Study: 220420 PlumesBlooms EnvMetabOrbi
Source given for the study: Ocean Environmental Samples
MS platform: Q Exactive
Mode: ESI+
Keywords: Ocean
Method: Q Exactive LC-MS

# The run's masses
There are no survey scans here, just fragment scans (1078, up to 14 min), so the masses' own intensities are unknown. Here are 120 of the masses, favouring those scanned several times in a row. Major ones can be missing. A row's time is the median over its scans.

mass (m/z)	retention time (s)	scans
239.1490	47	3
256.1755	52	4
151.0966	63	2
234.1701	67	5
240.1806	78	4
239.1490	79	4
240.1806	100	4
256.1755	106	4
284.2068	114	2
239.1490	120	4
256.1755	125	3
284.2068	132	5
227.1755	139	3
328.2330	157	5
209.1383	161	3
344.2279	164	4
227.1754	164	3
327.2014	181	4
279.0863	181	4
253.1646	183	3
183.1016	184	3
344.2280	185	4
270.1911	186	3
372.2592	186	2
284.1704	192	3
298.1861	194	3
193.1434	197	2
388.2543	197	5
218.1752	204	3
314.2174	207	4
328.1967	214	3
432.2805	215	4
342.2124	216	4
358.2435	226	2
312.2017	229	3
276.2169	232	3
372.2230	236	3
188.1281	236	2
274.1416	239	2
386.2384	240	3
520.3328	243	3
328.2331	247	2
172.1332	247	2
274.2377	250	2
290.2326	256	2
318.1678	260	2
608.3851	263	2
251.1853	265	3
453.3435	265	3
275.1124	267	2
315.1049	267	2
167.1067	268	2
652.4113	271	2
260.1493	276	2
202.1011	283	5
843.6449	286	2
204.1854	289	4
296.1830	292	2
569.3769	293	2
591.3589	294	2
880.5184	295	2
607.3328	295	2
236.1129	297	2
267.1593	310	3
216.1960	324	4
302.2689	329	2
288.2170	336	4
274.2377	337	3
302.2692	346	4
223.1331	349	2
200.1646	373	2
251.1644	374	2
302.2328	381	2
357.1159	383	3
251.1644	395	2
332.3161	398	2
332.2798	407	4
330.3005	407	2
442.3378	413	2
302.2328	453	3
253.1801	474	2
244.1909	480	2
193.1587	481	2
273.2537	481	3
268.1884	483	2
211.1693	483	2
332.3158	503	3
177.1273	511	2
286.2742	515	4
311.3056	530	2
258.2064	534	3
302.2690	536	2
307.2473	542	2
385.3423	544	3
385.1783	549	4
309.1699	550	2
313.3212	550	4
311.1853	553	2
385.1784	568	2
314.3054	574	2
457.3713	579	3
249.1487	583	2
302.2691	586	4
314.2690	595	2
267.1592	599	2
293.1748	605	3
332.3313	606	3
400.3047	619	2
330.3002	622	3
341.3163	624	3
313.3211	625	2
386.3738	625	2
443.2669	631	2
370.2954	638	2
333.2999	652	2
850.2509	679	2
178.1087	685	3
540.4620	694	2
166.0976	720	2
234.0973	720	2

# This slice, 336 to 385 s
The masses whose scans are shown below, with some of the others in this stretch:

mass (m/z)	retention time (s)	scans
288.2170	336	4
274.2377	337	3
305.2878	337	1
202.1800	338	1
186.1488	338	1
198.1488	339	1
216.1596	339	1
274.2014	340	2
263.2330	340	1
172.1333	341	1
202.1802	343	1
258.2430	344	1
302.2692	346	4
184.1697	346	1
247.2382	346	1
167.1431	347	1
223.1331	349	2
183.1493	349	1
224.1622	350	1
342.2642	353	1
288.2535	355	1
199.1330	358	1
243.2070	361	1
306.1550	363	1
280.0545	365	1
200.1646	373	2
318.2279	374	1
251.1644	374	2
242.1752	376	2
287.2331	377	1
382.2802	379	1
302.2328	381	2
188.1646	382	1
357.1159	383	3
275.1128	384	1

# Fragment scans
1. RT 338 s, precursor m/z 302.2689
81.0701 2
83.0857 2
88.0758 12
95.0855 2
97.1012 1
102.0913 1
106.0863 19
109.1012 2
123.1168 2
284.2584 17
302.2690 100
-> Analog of Thr-C13:0 (CCCCCCCCCCCCC(=O)NC(C(=O)O)C(C)O); mass difference -13.9793, +H2 -O. (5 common, 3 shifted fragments) Formula C17H35NO3, [M+H]+. Likely change: a carbonyl reduced to CH2. Treat the relationship as a lead only.
Peak formulas, by exact mass: m/z 302.2690 C17H36NO3+ (precursor) | m/z 284.2584 C17H34NO2+ (H2O lost) | m/z 123.1168 C9H15+ | m/z 109.1012 C8H13+ | m/z 106.0863 C4H12NO2+ | m/z 97.1012 C7H13+ | m/z 95.0855 C7H11+ | m/z 88.0758 C4H10NO+ | m/z 81.0701 C6H9+

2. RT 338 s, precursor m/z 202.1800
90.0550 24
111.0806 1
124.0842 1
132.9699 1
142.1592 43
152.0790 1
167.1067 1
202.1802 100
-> Ion C11H24NO2+, likely [M+H]+ of C11H23NO2; structure open. Confidence 0.97. Likely class: Carboxylic acids and derivatives.
Peak formulas, by exact mass: m/z 202.1802 C11H24NO2+ (precursor) | m/z 142.1592 C9H20N+ (C2H4O2 lost) | m/z 90.0550 C3H8NO2+

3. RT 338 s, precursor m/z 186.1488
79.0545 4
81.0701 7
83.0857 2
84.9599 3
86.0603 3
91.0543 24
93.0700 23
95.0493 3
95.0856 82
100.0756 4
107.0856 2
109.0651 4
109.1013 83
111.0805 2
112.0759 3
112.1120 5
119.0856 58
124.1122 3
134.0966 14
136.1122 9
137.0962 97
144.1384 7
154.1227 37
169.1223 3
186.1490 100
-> Composition C10H20NO2+; not identified further. Confidence 1.00.
Peak formulas, by exact mass: m/z 186.1490 C10H20NO2+ (precursor) | m/z 154.1227 C9H16NO+ (CH4O lost) | m/z 144.1384 C8H18NO+ (C2H2O lost) | m/z 137.0962 C9H13O+ | m/z 136.1122 C9H14N+ | m/z 134.0966 C9H12N+ | m/z 119.0856 C9H11+ | m/z 112.1120 C7H14N+ (C3H6O2 lost) | m/z 109.1013 C8H13+ (C2H7NO2 lost) | m/z 109.0651 C7H9O+ | m/z 100.0756 C5H10NO+ (C5H10O lost) | m/z 95.0856 C7H11+ (C3H9NO2 lost) | m/z 93.0700 C7H9+ | m/z 91.0543 C7H7+ | m/z 81.0701 C6H9+

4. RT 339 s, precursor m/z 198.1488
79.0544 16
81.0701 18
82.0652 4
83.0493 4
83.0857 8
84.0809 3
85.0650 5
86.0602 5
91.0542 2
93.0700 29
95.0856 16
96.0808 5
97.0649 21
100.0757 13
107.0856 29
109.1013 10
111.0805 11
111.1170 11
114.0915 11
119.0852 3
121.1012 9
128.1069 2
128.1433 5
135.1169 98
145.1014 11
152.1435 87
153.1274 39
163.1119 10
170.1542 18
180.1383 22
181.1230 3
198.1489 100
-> Composition C11H20NO2+; not identified further. Confidence 1.00.
Peak formulas, by exact mass: m/z 198.1489 C11H20NO2+ (precursor) | m/z 180.1383 C11H18NO+ (H2O lost) | m/z 170.1542 C10H20NO+ (CO lost) | m/z 163.1119 C11H15O+ (H2O + NH3 lost) | m/z 153.1274 C10H17O+ (CH3NO lost) | m/z 152.1435 C10H18N+ (CH2O2 lost) | m/z 145.1014 C11H13+ (2 H2O + NH3 lost) | m/z 135.1169 C10H15+ (CH5NO2 lost) | m/z 128.1433 C8H18N+ (C3H2O2 lost) | m/z 121.1012 C9H13+ (C2H7NO2 lost) | m/z 114.0915 C6H12NO+ (C5H8O lost) | m/z 111.1170 C8H15+ (C3H5NO2 lost) | m/z 111.0805 C7H11O+ (C4H9NO lost) | m/z 109.1013 C8H13+ (C3H7NO2 lost) | m/z 107.0856 C8H11+ (C3H9NO2 lost) | m/z 100.0757 C5H10NO+ (C6H10O lost) | m/z 97.0649 C6H9O+ | m/z 96.0808 C6H10N+ | m/z 95.0856 C7H11+ | m/z 93.0700 C7H9+ | m/z 86.0602 C4H8NO+ | m/z 85.0650 C5H9O+ | m/z 83.0857 C6H11+ | m/z 83.0493 C5H7O+ | m/z 81.0701 C6H9+ | m/z 79.0544 C6H7+

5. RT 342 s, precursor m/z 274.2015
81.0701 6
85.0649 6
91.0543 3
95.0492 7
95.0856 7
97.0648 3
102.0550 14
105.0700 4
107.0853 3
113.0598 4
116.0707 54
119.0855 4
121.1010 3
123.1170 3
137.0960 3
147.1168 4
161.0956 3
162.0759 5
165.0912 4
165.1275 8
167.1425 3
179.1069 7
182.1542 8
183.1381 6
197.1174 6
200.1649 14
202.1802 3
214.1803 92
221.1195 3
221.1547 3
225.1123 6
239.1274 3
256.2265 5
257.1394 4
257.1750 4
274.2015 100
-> Composition C14H28NO4+; not identified further. Confidence 1.00.
Peak formulas, by exact mass: m/z 274.2015 C14H28NO4+ (precursor) | m/z 257.1750 C14H25O4+ (NH3 lost) | m/z 214.1803 C12H24NO2+ (C2H4O2 lost) | m/z 200.1649 C11H22NO2+ (C3H6O2 lost) | m/z 197.1174 C11H17O3+ | m/z 183.1381 C11H19O2+ (C3H9NO2 lost) | m/z 182.1542 C11H20NO+ (C3H8O3 lost) | m/z 179.1069 C11H15O2+ | m/z 165.1275 C11H17O+ | m/z 162.0759 C6H12NO4+ | m/z 147.1168 C11H15+ | m/z 119.0855 C9H11+ | m/z 116.0707 C5H10NO2+ | m/z 113.0598 C6H9O2+ | m/z 102.0550 C4H8NO2+ | m/z 95.0856 C7H11+ | m/z 95.0492 C6H7O+ | m/z 85.0649 C5H9O+ | m/z 81.0701 C6H9+

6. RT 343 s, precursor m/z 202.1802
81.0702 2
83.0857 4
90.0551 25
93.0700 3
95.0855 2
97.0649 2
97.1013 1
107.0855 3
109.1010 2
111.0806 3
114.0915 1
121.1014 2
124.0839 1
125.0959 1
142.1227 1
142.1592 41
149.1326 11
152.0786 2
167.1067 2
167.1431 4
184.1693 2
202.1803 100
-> Composition C11H24NO2+; not identified further. Confidence 1.00. Likely class: Carboxylic acids and derivatives.
Peak formulas, by exact mass: m/z 202.1803 C11H24NO2+ (precursor) | m/z 184.1693 C11H22NO+ (H2O lost) | m/z 167.1431 C11H19O+ (H2O + NH3 lost) | m/z 149.1326 C11H17+ (2 H2O + NH3 lost) | m/z 142.1592 C9H20N+ (C2H4O2 lost) | m/z 121.1014 C9H13+ | m/z 111.0806 C7H11O+ | m/z 107.0855 C8H11+ | m/z 97.0649 C6H9O+ | m/z 95.0855 C7H11+ | m/z 93.0700 C7H9+ | m/z 90.0551 C3H8NO2+ | m/z 83.0857 C6H11+ | m/z 81.0702 C6H9+

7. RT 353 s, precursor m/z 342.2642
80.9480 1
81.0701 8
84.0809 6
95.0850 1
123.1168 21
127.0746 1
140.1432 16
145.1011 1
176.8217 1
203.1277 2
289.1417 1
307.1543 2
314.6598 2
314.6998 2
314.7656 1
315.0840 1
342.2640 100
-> Composition C19H36NO4+; not identified further. Confidence 1.00. Likely class: Fatty Acyls.
Peak formulas, by exact mass: m/z 342.2640 C19H36NO4+ (precursor) | m/z 203.1277 C10H19O4+ | m/z 145.1011 C11H13+ | m/z 140.1432 C9H18N+ | m/z 127.0746 C7H11O2+ | m/z 123.1168 C9H15+ | m/z 95.0850 C7H11+ | m/z 84.0809 C5H10N+ | m/z 81.0701 C6H9+

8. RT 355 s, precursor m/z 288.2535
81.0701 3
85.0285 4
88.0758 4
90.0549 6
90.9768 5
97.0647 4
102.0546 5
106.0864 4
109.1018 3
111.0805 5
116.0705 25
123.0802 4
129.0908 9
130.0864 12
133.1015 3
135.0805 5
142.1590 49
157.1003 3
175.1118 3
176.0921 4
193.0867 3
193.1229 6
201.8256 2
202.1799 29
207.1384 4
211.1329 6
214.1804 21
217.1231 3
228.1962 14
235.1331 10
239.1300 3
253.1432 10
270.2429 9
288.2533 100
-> Ion C16H34NO3+, likely [M+H]+ of C16H33NO3; structure open. Confidence 0.84.
Peak formulas, by exact mass: m/z 288.2533 C16H34NO3+ (precursor) | m/z 270.2429 C16H32NO2+ (H2O lost) | m/z 228.1962 C13H26NO2+ (C3H8O lost) | m/z 214.1804 C12H24NO2+ (C4H10O lost) | m/z 202.1799 C11H24NO2+ (C5H10O lost) | m/z 142.1590 C9H20N+ | m/z 135.0805 C9H11O+ | m/z 133.1015 C10H13+ | m/z 130.0864 C6H12NO2+ | m/z 129.0908 C7H13O2+ | m/z 123.0802 C8H11O+ | m/z 116.0705 C5H10NO2+ | m/z 111.0805 C7H11O+ | m/z 109.1018 C8H13+ | m/z 106.0864 C4H12NO2+ | m/z 102.0546 C4H8NO2+ | m/z 97.0647 C6H9O+ | m/z 90.0549 C3H8NO2+ | m/z 88.0758 C4H10NO+ | m/z 85.0285 C4H5O2+ | m/z 81.0701 C6H9+

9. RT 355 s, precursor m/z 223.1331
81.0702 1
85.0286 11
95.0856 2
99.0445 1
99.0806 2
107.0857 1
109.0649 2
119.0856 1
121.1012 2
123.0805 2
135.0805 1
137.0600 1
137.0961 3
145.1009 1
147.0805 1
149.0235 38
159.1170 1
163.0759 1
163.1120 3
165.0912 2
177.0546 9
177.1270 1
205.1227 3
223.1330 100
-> Ion C13H19O3+, likely [M+H]+ of C13H18O3; structure open.

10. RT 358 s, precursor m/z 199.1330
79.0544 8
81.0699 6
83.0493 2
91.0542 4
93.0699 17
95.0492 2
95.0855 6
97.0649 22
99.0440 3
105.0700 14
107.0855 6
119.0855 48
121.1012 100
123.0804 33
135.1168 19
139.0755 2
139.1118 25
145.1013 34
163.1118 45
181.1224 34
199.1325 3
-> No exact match. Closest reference: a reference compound, CC(C)(O)C1CC=C(CCO)C(O)C1 ([M+H-H2O]+ 183.1380), shifted by +15.9949 (+O). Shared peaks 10, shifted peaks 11. That gives C11H19O3+. The formula is firmer than the structure.
Peak formulas, by exact mass: m/z 199.1325 C11H19O3+ (precursor) | m/z 181.1224 C11H17O2+ (H2O lost) | m/z 163.1118 C11H15O+ (2 H2O lost) | m/z 139.1118 C9H15O+ (C2H4O2 lost) | m/z 139.0755 C8H11O2+ (C3H8O lost) | m/z 135.1168 C10H15+ (CH2O2 + H2O lost) | m/z 123.0804 C8H11O+ (C3H8O2 lost) | m/z 121.1012 C9H13+ (C2H6O3 lost) | m/z 119.0855 C9H11+ | m/z 107.0855 C8H11+ (C3H8O3 lost) | m/z 105.0700 C8H9+ | m/z 99.0440 C5H7O2+ | m/z 97.0649 C6H9O+ | m/z 95.0855 C7H11+ | m/z 95.0492 C6H7O+ | m/z 93.0699 C7H9+ | m/z 91.0542 C7H7+ | m/z 83.0493 C5H7O+ | m/z 81.0699 C6H9+ | m/z 79.0544 C6H7+

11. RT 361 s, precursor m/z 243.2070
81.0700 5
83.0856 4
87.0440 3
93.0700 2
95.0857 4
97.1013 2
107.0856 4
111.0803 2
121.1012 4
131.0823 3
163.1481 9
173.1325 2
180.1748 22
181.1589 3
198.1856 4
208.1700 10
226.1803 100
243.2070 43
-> Ion C13H27N2O2+, likely [M+H]+ of C13H26N2O2; structure open. Confidence 0.90. Likely class: Fatty Acyls.
Ranked candidates for C13H26N2O2 [M+H]+: tridecanediamide, NC(=O)CCCCCCCCCCCC(N)=O: 0.39 | none of these: 0.61
Peak formulas, by exact mass: m/z 243.2070 C13H27N2O2+ (precursor) | m/z 226.1803 C13H24NO2+ (NH3 lost) | m/z 208.1700 C13H22NO+ (H2O + NH3 lost) | m/z 180.1748 C12H22N+ (CH5NO2 lost) | m/z 163.1481 C12H19+ | m/z 107.0856 C8H11+ | m/z 95.0857 C7H11+ | m/z 81.0700 C6H9+

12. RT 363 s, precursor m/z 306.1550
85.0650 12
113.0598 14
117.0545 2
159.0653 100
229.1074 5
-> Composition C13H24NO7+; not identified further. Confidence 1.00.
Peak formulas, by exact mass: m/z 229.1074 C11H17O5+ (C2H7NO2 lost) | m/z 159.0653 C7H11O4+ | m/z 113.0598 C6H9O2+ | m/z 85.0650 C5H9O+

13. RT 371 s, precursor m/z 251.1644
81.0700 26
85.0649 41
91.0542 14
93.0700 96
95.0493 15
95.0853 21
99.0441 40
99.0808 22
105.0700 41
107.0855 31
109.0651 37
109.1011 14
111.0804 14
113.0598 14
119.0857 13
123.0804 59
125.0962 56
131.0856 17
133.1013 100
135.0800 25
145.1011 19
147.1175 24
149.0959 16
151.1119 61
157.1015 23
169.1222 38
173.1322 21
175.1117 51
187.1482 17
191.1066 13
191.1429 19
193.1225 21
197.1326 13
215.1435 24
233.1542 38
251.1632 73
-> Composition C15H23O3+; not identified further. Confidence 1.00.
Peak formulas, by exact mass: m/z 251.1632 C15H23O3+ (precursor) | m/z 233.1542 C15H21O2+ (H2O lost) | m/z 215.1435 C15H19O+ (2 H2O lost) | m/z 197.1326 C15H17+ (3 H2O lost) | m/z 193.1225 C12H17O2+ (C3H6O lost) | m/z 191.1429 C13H19O+ (C2H4O2 lost) | m/z 191.1066 C12H15O2+ (C3H8O lost) | m/z 187.1482 C14H19+ (CH2O2 + H2O lost) | m/z 175.1117 C12H15O+ (C3H8O2 lost) | m/z 173.1322 C13H17+ (C2H6O3 lost) | m/z 169.1222 C10H17O2+ (C5H6O lost) | m/z 157.1015 C12H13+ | m/z 151.1119 C10H15O+ | m/z 149.0959 C10H13O+ | m/z 147.1175 C11H15+ | m/z 145.1011 C11H13+ | m/z 135.0800 C9H11O+ | m/z 133.1013 C10H13+ | m/z 131.0856 C10H11+ | m/z 125.0962 C8H13O+ | m/z 123.0804 C8H11O+ | m/z 119.0857 C9H11+ | m/z 113.0598 C6H9O2+ | m/z 111.0804 C7H11O+ | m/z 109.1011 C8H13+ | m/z 109.0651 C7H9O+ | m/z 107.0855 C8H11+ | m/z 105.0700 C8H9+ | m/z 99.0808 C6H11O+ | m/z 99.0441 C5H7O2+ | m/z 95.0853 C7H11+ | m/z 95.0493 C6H7O+ | m/z 93.0700 C7H9+ | m/z 91.0542 C7H7+ | m/z 85.0649 C5H9O+ | m/z 81.0700 C6H9+

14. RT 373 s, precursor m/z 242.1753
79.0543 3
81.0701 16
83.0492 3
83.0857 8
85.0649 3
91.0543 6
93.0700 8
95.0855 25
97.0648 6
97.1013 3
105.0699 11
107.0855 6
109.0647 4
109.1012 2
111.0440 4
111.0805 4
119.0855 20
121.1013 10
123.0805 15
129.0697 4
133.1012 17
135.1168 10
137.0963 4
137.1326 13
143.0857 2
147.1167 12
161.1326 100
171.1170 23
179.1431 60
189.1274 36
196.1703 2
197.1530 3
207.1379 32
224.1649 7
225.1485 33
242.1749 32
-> Composition C13H24NO3+; not identified further. Confidence 0.99.
Peak formulas, by exact mass: m/z 242.1749 C13H24NO3+ (precursor) | m/z 225.1485 C13H21O3+ (NH3 lost) | m/z 224.1649 C13H22NO2+ (H2O lost) | m/z 207.1379 C13H19O2+ (H2O + NH3 lost) | m/z 189.1274 C13H17O+ (2 H2O + NH3 lost) | m/z 179.1431 C12H19O+ (CH5NO2 lost) | m/z 171.1170 C13H15+ | m/z 161.1326 C12H17+ | m/z 147.1167 C11H15+ | m/z 137.1326 C10H17+ | m/z 135.1168 C10H15+ | m/z 133.1012 C10H13+ | m/z 129.0697 C10H9+ | m/z 123.0805 C8H11O+ | m/z 121.1013 C9H13+ | m/z 119.0855 C9H11+ | m/z 111.0805 C7H11O+ | m/z 111.0440 C6H7O2+ | m/z 107.0855 C8H11+ | m/z 105.0699 C8H9+ | m/z 97.0648 C6H9O+ | m/z 95.0855 C7H11+ | m/z 93.0700 C7H9+ | m/z 91.0543 C7H7+ | m/z 83.0857 C6H11+ | m/z 81.0701 C6H9+

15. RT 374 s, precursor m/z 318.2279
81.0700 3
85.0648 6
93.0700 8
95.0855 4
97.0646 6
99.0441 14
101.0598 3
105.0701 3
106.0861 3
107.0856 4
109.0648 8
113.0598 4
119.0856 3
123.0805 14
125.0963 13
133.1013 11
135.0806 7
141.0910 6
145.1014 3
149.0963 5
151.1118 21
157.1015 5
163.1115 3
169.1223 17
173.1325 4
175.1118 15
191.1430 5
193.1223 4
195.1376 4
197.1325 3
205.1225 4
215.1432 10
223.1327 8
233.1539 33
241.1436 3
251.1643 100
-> Ion C16H32NO5+, likely [M+NH4]+ of C16H28O5; structure open. Confidence 0.91.
Peak formulas, by exact mass: m/z 251.1643 C15H23O3+ | m/z 233.1539 C15H21O2+ | m/z 223.1327 C13H19O3+ | m/z 215.1432 C15H19O+ | m/z 205.1225 C13H17O2+ | m/z 191.1430 C13H19O+ | m/z 173.1325 C13H17+ | m/z 169.1223 C10H17O2+ | m/z 157.1015 C12H13+ | m/z 151.1118 C10H15O+ | m/z 149.0963 C10H13O+ | m/z 141.0910 C8H13O2+ | m/z 135.0806 C9H11O+ | m/z 133.1013 C10H13+ | m/z 125.0963 C8H13O+ | m/z 123.0805 C8H11O+ | m/z 113.0598 C6H9O2+ | m/z 109.0648 C7H9O+ | m/z 99.0441 C5H7O2+ | m/z 97.0646 C6H9O+ | m/z 93.0700 C7H9+ | m/z 85.0648 C5H9O+

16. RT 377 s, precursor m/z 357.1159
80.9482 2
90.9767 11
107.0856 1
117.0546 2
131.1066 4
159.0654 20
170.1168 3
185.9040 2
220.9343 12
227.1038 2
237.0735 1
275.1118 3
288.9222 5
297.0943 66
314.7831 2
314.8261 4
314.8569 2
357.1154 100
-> Ion C14H22NaO9+, likely [M+Na]+ of C14H22O9; structure open. Confidence 0.95.
Ranked candidates for C14H22O9 [M+Na]+: [2-acetyloxy-3-(2,3-diacetyloxypropoxy)propyl] acetate, CC(=O)OCC(COCC(COC(C)=O)OC(C)=O)OC(C)=O: 0.43 | CC(=O)OCC(COC(C)=O)OCC(COC(C)=O)OC(C)=O: 0.13 | CC(=O)OCC(COC(C)=O)OC(COC(C)=O)COC(C)=O: 0.09 | none of these: 0.35
Peak formulas, by exact mass: m/z 357.1154 C14H22NaO9+ (precursor) | m/z 297.0943 C12H18NaO7+ (C2H4O2 lost) | m/z 159.0654 C7H11O4+ | m/z 131.1066 C7H15O2+

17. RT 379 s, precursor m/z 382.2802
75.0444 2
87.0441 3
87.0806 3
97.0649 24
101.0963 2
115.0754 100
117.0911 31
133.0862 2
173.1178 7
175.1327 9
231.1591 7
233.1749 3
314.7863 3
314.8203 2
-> Ion C18H40NO7+, likely [M+NH4]+ of C18H36O7; structure open. Confidence 0.99.
Ranked candidates for C18H36O7 [M+NH4]+: CC(O)COC(C)COC(C)COC(C)COC(C)COCC1CO1 (in silico): 0.07 | CC(O)COC(C)COCC(C)OCC(C)OCC1COC(C)(C)O1: 0.04 | CC(=O)COCC(C)OCC(C)OCC(C)OCC(C)OCC(C)O (in silico): 0.03 | none of these: 0.86
Peak formulas, by exact mass: m/z 175.1327 C9H19O3+ | m/z 173.1178 C9H17O3+ | m/z 117.0911 C6H13O2+ | m/z 115.0754 C6H11O2+ | m/z 97.0649 C6H9O+

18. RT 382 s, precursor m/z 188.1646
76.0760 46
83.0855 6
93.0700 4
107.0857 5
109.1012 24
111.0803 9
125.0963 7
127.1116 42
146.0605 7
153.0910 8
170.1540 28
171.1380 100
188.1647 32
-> Composition C10H22NO2+; not identified further. Confidence 1.00.
Peak formulas, by exact mass: m/z 188.1647 C10H22NO2+ (precursor) | m/z 171.1380 C10H19O2+ (NH3 lost) | m/z 170.1540 C10H20NO+ (H2O lost) | m/z 127.1116 C8H15O+ (C2H7NO lost) | m/z 125.0963 C8H13O+ | m/z 111.0803 C7H11O+ | m/z 109.1012 C8H13+ | m/z 107.0857 C8H11+ | m/z 83.0855 C6H11+ | m/z 76.0760 C3H10NO+

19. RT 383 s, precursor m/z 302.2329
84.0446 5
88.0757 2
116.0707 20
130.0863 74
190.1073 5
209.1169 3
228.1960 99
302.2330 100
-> Composition C16H32NO4+; not identified further. Confidence 1.00.
Peak formulas, by exact mass: m/z 302.2330 C16H32NO4+ (precursor) | m/z 228.1960 C13H26NO2+ (C3H6O2 lost) | m/z 190.1073 C8H16NO4+ | m/z 130.0863 C6H12NO2+ | m/z 116.0707 C5H10NO2+ | m/z 84.0446 C4H6NO+

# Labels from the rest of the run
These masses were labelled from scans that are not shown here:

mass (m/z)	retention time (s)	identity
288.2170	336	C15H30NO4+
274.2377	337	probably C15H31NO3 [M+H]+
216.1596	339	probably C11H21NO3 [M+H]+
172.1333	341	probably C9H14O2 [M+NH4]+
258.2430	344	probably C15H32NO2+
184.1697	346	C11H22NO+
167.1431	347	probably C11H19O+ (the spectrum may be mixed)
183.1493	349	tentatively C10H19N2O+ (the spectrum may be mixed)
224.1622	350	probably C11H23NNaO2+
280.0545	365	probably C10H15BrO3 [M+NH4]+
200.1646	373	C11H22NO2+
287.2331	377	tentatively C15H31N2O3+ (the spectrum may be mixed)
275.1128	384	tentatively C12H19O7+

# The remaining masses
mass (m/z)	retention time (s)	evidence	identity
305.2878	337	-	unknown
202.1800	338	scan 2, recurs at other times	probably C11H23NO2 [M+H]+ (perhaps background, or a peak's tail)
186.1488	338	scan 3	C10H20NO2+
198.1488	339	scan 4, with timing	probably [M+H-H2O]+ of the molecule that gives 216.1596 (C11H21NO3)
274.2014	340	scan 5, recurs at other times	C14H28NO4+ (perhaps background, or a peak's tail)
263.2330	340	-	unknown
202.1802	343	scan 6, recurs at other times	C11H24NO2+ (perhaps background, or a peak's tail)
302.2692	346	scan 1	probably C17H35NO3 [M+H]+
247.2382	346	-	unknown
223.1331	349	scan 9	probably C13H18O3 [M+H]+
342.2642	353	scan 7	C19H36NO4+
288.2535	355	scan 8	probably C16H33NO3 [M+H]+
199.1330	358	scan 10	C11H19O3+
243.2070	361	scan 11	probably C13H26N2O2 [M+H]+
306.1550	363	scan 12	C13H24NO7+
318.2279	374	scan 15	probably C16H28O5 [M+NH4]+
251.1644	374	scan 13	C15H23O3+
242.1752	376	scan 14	C13H24NO3+
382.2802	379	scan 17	probably C18H36O7 [M+NH4]+
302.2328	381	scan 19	C16H32NO4+
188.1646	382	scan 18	C10H22NO2+
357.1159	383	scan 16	probably C14H22O9 [M+Na]+

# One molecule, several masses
- At 339 s, 2 masses probably come from one molecule, C11H21NO3: 216.1596 [M+H]+ and 198.1488 [M+H-H2O]+.